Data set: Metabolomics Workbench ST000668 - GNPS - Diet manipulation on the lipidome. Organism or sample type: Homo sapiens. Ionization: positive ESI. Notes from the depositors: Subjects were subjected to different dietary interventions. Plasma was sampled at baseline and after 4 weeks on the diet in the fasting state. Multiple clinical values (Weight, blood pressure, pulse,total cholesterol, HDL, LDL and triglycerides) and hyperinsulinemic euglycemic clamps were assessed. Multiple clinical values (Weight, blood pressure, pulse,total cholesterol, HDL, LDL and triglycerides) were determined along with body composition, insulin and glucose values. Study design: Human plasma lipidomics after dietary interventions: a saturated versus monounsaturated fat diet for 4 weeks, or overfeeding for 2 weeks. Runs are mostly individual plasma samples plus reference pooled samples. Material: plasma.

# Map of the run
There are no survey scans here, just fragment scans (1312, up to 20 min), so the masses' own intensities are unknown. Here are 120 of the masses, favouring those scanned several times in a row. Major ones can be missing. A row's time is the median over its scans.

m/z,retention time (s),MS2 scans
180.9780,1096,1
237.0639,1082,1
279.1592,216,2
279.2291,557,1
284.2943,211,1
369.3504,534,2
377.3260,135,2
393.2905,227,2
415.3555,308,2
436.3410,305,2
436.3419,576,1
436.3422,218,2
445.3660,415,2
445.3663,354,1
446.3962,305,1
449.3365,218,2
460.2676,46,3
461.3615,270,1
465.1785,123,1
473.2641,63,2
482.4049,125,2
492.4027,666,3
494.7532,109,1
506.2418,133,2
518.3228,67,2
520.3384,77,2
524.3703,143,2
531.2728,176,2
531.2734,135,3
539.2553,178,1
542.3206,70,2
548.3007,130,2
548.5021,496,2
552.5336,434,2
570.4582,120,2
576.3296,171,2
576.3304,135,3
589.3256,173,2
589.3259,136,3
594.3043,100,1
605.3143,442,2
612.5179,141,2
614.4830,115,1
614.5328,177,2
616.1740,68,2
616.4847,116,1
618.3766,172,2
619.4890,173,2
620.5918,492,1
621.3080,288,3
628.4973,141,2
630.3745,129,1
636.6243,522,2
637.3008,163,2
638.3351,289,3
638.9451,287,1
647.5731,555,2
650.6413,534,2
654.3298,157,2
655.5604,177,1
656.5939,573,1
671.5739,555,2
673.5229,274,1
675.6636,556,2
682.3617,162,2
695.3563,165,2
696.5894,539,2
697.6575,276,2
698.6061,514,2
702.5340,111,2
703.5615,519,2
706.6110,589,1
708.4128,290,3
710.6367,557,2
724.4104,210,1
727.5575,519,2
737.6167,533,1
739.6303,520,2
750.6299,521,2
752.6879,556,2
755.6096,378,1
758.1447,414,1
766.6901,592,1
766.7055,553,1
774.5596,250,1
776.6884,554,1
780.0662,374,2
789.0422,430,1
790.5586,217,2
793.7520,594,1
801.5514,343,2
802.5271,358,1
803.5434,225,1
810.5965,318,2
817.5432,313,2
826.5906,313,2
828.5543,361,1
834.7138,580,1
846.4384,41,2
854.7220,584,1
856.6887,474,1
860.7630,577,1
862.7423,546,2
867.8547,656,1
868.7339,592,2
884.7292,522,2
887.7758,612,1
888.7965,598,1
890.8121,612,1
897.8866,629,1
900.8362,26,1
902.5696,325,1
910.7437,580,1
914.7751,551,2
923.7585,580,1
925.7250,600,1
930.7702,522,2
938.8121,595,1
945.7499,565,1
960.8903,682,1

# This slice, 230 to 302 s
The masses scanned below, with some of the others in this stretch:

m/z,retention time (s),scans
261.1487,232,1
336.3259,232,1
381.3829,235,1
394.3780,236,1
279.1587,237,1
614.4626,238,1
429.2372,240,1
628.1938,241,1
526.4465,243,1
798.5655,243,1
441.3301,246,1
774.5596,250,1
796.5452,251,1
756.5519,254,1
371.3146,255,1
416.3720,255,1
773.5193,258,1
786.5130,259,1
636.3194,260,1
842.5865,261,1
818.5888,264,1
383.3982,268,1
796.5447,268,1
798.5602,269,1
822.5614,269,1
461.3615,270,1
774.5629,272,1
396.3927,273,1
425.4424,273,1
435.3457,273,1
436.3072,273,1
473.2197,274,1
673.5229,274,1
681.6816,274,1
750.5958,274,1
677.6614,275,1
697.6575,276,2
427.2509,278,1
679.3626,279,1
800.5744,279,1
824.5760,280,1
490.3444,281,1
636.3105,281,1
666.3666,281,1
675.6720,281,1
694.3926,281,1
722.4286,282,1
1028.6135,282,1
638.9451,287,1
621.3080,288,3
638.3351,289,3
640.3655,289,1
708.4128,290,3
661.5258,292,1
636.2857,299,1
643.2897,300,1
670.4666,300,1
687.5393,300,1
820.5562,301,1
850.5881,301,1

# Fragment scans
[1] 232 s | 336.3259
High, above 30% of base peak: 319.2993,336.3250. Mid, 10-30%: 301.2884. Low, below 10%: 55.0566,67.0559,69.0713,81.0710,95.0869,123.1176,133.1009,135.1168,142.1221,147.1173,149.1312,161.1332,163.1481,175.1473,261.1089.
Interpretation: Ion formula probably C22H42NO+.
Peak assignments: 81.0710: C6H9+; 123.1176: C9H15+; 133.1009: C10H13+; 135.1168: C10H15+; 142.1221: C8H16NO+; 147.1173: C11H15+; 161.1332: C12H17+; 163.1481: C12H19+; 175.1473: C13H19+; 301.2884: C22H37+ (H2O + NH3 lost); 319.2993: C22H39O+ (NH3 lost); 336.3250: C22H42NO+ precursor

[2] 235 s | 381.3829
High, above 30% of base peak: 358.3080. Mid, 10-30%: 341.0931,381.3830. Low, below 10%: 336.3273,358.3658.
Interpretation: The ion is C24H49N2O+. A better scan would help confirm this. Much of the strong signal is not assigned to this ion.

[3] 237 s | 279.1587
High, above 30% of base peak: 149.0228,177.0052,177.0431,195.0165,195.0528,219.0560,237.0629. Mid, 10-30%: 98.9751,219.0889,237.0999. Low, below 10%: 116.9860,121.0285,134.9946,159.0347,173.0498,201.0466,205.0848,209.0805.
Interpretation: C16H23O4+; most likely C16H22O4 as [M+H]+. No structure assigned. Much of the strong signal is not assigned to this ion.

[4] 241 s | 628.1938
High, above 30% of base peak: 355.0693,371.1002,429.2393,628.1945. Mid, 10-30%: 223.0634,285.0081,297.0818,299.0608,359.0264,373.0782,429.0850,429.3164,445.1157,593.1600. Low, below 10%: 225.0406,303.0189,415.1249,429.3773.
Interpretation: Reads as siloxane background ion.

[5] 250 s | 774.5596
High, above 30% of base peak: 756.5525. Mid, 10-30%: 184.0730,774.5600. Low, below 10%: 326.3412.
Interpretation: A weak lead: PC 34:2;O, C42H80NO9P, [M+H]+.
Peak assignments: 184.0730: C5H15NO4P+; 326.3412: C21H44NO+; 756.5525: C42H79NO8P+ (H2O lost); 774.5600: C42H81NO9P+ precursor

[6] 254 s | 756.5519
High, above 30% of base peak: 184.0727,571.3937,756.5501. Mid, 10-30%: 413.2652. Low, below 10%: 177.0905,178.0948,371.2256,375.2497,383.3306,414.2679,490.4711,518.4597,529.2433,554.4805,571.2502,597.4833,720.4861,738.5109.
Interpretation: Appears at about the same time as scan 5, and the two masses fit one molecule, C42H80NO9P, as [M+H]+ there and [M+H-H2O]+ here. So this ion is probably C42H79NO8P+.

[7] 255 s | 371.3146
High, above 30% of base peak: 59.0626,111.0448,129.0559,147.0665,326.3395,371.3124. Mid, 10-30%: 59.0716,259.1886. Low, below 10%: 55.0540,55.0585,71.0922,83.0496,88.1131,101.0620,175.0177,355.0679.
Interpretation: The ion is C22H43O4+. A better scan would help confirm this.

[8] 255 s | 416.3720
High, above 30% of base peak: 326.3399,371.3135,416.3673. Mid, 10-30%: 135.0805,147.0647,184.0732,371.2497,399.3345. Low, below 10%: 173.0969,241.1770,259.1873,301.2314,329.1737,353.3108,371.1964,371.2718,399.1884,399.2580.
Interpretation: Ranked ion formulas (unconfirmed): C24H50NO4+ 0.73. Under C24H50NO4+: peaks explained: 371.3135 C22H43O4+, 326.3399 C21H44NO+, 147.0647 C6H11O4+, 135.0805 C9H11O+.

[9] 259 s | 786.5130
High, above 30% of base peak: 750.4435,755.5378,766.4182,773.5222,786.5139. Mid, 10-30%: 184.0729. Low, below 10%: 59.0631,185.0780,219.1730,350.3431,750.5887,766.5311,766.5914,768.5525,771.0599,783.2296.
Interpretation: Ion formula probably C46H68N5O6+. This ion alone may not settle the call. Much of the strong signal is not assigned to this ion.

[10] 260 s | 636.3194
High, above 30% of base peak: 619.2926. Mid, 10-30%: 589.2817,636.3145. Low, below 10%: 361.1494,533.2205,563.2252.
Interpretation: Ranked ion formulas (unconfirmed): C29H50NO14+ 0.40. Precursor loses NH3 to 619.2926.

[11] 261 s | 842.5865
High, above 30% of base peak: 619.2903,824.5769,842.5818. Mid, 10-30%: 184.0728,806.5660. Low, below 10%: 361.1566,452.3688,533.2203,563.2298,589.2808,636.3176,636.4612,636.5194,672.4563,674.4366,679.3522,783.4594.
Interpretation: Precursor loses H2O to 824.5769, 2 H2O to 806.5660.

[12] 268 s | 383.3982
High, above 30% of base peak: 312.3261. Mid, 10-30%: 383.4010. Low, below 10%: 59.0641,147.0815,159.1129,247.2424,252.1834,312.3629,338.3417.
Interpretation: C24H51N2O+; most likely C24H50N2O as [M+H]+. No structure assigned.
Peak assignments: 312.3261: C20H42NO+ (C4H9N lost); 338.3417: C22H44NO+ (C2H7N lost); 383.4010: C24H51N2O+ precursor

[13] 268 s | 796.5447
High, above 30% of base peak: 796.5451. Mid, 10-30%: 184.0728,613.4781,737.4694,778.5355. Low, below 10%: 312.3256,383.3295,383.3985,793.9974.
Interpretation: Ion formula probably C44H79NO9P+.
Peak assignments: 184.0728: C5H15NO4P+; 312.3256: C20H42NO+; 383.3295: C27H43O+; 778.5355: C44H77NO8P+ (H2O lost); 796.5451: C44H79NO9P+ precursor

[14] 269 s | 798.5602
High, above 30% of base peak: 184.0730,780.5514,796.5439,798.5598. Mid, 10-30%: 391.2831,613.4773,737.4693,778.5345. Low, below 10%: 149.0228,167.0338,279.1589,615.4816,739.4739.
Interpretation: Probably PC 36:4;O, C44H80NO9P, as [M+H]+.
Peak assignments: 184.0730: C5H15NO4P+; 391.2831: C24H39O4+; 613.4773: C32H70O8P+; 780.5514: C44H79NO8P+ (H2O lost); 798.5598: C44H81NO9P+ precursor

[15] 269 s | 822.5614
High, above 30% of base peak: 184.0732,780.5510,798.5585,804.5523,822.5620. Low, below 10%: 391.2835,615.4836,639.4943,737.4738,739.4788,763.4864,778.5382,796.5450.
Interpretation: Probably PC 38:6;O, C46H80NO9P, as [M+H]+.
Peak assignments: 184.0732: C5H15NO4P+; 391.2835: C24H39O4+; 780.5510: C44H79NO8P+ (C2H2O lost); 796.5450: C44H79NO9P+ (C2H2 lost); 804.5523: C46H79NO8P+ (H2O lost); 822.5620: C46H81NO9P+ precursor

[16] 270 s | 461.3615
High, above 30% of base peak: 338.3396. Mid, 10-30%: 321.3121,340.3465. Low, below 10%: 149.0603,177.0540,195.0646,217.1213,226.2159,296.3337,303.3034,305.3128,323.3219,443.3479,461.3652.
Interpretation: Ion formula probably C29H49O4+. This ion alone may not settle the call.

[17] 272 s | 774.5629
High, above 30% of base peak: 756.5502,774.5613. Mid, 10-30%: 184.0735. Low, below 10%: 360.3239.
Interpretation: A weak lead: PC 34:2;O, C42H80NO9P, [M+H]+. A better scan would help confirm this.
Peak assignments: 184.0735: C5H15NO4P+; 756.5502: C42H79NO8P+ (H2O lost); 774.5613: C42H81NO9P+ precursor

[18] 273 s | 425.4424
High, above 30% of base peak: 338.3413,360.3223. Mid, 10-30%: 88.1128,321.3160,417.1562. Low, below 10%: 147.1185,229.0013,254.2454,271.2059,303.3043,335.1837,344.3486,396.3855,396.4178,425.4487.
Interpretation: Ion formula probably C27H57N2O+. A better scan would help confirm this. Much of the strong signal is not assigned to this ion.

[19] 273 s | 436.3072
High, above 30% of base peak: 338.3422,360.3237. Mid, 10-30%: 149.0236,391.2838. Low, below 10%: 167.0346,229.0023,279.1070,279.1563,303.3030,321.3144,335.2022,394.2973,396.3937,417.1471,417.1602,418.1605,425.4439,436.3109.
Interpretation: Ranked ion formulas (unconfirmed): C22H46NO5S+ 0.28.

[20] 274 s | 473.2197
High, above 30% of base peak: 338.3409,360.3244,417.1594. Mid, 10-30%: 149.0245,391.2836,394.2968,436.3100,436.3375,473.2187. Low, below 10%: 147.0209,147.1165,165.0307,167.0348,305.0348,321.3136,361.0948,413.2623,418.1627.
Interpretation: Precursor loses C4H8 to 417.1594. Low-mass fragments fit 147.1165 C11H15+.

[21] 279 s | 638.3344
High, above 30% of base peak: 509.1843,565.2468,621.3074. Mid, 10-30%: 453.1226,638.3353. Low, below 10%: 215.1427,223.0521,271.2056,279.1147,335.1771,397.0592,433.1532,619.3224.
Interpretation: Ion formula probably C33H54NO7P2+.
Structure candidates for C33H50O7P2 [M+NH4]+, most likely first: CC(C)(C)c1ccc(OP2OCC3(CO2)COP(=O)(Oc2ccc(C(C)(C)C)cc2C(C)(C)C)OC3)c(C(C)(C)C)c1, p=39%; something else, p=61%
Peak assignments: 223.0521: C11H12O3P+; 271.2056: C19H27O+; 279.1147: C15H20O3P+; 453.1226: C21H27O7P2+; 509.1843: C25H35O7P2+; 565.2468: C29H43O7P2+ (C4H11N lost); 621.3074: C33H51O7P2+ (NH3 lost); 638.3353: C33H54NO7P2+ precursor

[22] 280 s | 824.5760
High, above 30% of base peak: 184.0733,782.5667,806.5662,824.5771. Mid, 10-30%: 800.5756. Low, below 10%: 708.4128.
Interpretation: A weak lead: PC O-38:6;O2, C46H82NO9P, [M+H]+.
Peak assignments: 184.0733: C5H15NO4P+; 782.5667: C44H81NO8P+ (C2H2O lost); 806.5662: C46H81NO8P+ (H2O lost); 824.5771: C46H83NO9P+ precursor

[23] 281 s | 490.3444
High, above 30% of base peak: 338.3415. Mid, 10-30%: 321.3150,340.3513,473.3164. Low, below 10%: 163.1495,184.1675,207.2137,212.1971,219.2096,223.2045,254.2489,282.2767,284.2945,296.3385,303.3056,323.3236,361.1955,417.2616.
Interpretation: Ion formula probably C29H49NO3P+. A better scan would help confirm this.

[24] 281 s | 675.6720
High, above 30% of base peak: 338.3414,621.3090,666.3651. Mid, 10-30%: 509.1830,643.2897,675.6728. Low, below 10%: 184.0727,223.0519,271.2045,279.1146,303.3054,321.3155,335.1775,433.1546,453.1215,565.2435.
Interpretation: The ion is C44H87N2O2+. Much of the strong signal is not assigned to this ion.

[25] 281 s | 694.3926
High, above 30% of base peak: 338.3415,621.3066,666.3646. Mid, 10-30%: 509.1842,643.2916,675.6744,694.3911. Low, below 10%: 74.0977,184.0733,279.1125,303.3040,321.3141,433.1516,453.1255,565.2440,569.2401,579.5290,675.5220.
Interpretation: Ranked ion formulas (unconfirmed): C40H56NO9+ 0.11. Precursor loses C2H4 to 666.3646.

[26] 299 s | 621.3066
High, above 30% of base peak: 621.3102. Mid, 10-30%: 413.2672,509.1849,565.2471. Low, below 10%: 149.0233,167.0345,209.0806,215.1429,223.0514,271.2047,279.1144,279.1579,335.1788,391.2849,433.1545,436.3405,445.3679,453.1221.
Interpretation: C33H51O7P2+; most likely C33H50O7P2 as [M+H]+. No structure assigned. A better scan would help confirm this.
Structure candidates for C33H50O7P2 [M+H]+, most likely first: CC(C)(C)c1ccc(OP2OCC3(CO2)COP(=O)(Oc2ccc(C(C)(C)C)cc2C(C)(C)C)OC3)c(C(C)(C)C)c1, p=29%; CC(C)(C)c1ccc(OP2(=O)OCC3(CO2)COP(=O)(c2ccc(C(C)(C)C)cc2C(C)(C)C)OC3)c(C(C)(C)C)c1 (in silico), p=3%; something else, p=68%
Peak assignments: 149.0233: C8H5O3+; 167.0345: C8H7O4+; 209.0806: C11H13O4+; 215.1429: C15H19O+; 223.0514: C11H12O3P+; 271.2047: C19H27O+; 279.1144: C15H20O3P+; 279.1579: C16H23O4+; 391.2849: C24H39O4+; 433.1545: C19H31O7P2+; 445.3679: C29H49O3+; 453.1221: C21H27O7P2+; 509.1849: C25H35O7P2+; 565.2471: C29H43O7P2+ (C4H8 lost); 621.3102: C33H51O7P2+ precursor

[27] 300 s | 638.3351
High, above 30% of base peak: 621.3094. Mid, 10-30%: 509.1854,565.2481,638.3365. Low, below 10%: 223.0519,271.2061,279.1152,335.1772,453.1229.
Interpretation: Comes out with scan 26, and together they fit one molecule, C33H50O7P2, as [M+H]+ there and [M+NH4]+ here. The ion is then C33H54NO7P2+.
Structure candidates for C33H50O7P2 [M+NH4]+, most likely first: CC(C)(C)c1ccc(OP2OCC3(CO2)COP(=O)(Oc2ccc(C(C)(C)C)cc2C(C)(C)C)OC3)c(C(C)(C)C)c1, p=39%; something else, p=61%
Peak assignments: 509.1854: C25H35O7P2+; 565.2481: C29H43O7P2+ (C4H11N lost); 621.3094: C33H51O7P2+ (NH3 lost); 638.3365: C33H54NO7P2+ precursor

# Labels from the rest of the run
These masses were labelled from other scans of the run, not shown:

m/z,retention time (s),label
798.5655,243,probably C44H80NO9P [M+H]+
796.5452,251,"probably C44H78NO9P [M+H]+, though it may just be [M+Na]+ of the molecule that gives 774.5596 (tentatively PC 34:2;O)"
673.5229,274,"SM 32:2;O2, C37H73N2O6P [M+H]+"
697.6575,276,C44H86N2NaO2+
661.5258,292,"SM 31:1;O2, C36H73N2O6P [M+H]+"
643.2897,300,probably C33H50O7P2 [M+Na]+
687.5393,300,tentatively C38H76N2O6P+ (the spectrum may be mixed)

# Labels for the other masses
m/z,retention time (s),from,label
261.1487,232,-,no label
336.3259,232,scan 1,tentatively C22H42NO+
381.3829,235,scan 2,probably C24H49N2O+ (the spectrum may be mixed)
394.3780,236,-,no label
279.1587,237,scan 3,probably C16H22O4 [M+H]+ (the spectrum may be mixed)
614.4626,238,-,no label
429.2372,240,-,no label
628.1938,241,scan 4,probably a siloxane background ion
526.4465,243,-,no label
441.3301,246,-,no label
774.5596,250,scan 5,"tentatively PC 34:2;O, C42H80NO9P [M+H]+"
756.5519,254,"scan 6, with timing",probably [M+H-H2O]+ of the molecule that gives 774.5596 (tentatively PC 34:2;O)
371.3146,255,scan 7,probably C22H43O4+
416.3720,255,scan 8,no label
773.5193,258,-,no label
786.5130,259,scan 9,tentatively C46H68N5O6+ (the spectrum may be mixed)
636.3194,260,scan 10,no label
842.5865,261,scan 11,no label
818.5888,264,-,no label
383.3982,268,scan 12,probably C24H50N2O [M+H]+
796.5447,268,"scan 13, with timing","tentatively C44H79NO9P+, though it may just be [M+Na]+ of the molecule that gives 774.5629 (tentatively PC 34:2;O)"
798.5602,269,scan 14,"likely PC 36:4;O, C44H80NO9P [M+H]+"
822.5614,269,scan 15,"likely PC 38:6;O, C46H80NO9P [M+H]+"
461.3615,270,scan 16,tentatively C29H49O4+
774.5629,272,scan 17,"tentatively PC 34:2;O, C42H80NO9P [M+H]+"
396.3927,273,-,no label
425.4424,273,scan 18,tentatively C27H57N2O+ (the spectrum may be mixed)
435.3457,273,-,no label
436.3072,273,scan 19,no label
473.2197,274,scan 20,no label
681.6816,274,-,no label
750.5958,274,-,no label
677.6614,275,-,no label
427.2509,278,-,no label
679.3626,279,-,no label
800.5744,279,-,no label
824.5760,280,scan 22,"tentatively PC O-38:6;O2, C46H82NO9P [M+H]+"
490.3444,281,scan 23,tentatively C29H49NO3P+
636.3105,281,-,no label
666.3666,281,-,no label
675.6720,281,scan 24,probably C44H87N2O2+ (the spectrum may be mixed)
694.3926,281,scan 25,no label
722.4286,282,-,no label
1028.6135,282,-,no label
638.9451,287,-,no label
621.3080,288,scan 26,probably C33H50O7P2 [M+H]+
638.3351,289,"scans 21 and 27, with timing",probably [M+NH4]+ of the molecule that gives 621.3080 (C33H50O7P2)
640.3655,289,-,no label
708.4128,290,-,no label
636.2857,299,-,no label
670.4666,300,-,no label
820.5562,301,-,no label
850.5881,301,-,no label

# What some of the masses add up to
- At 250 s, 2 masses probably come from one molecule, tentatively PC 34:2;O (C42H80NO9P): 774.5596 [M+H]+ and 756.5519 [M+H-H2O]+.
- At 288 s, 2 masses probably come from one molecule, C33H50O7P2: 621.3080 [M+H]+ and 638.3351 [M+NH4]+.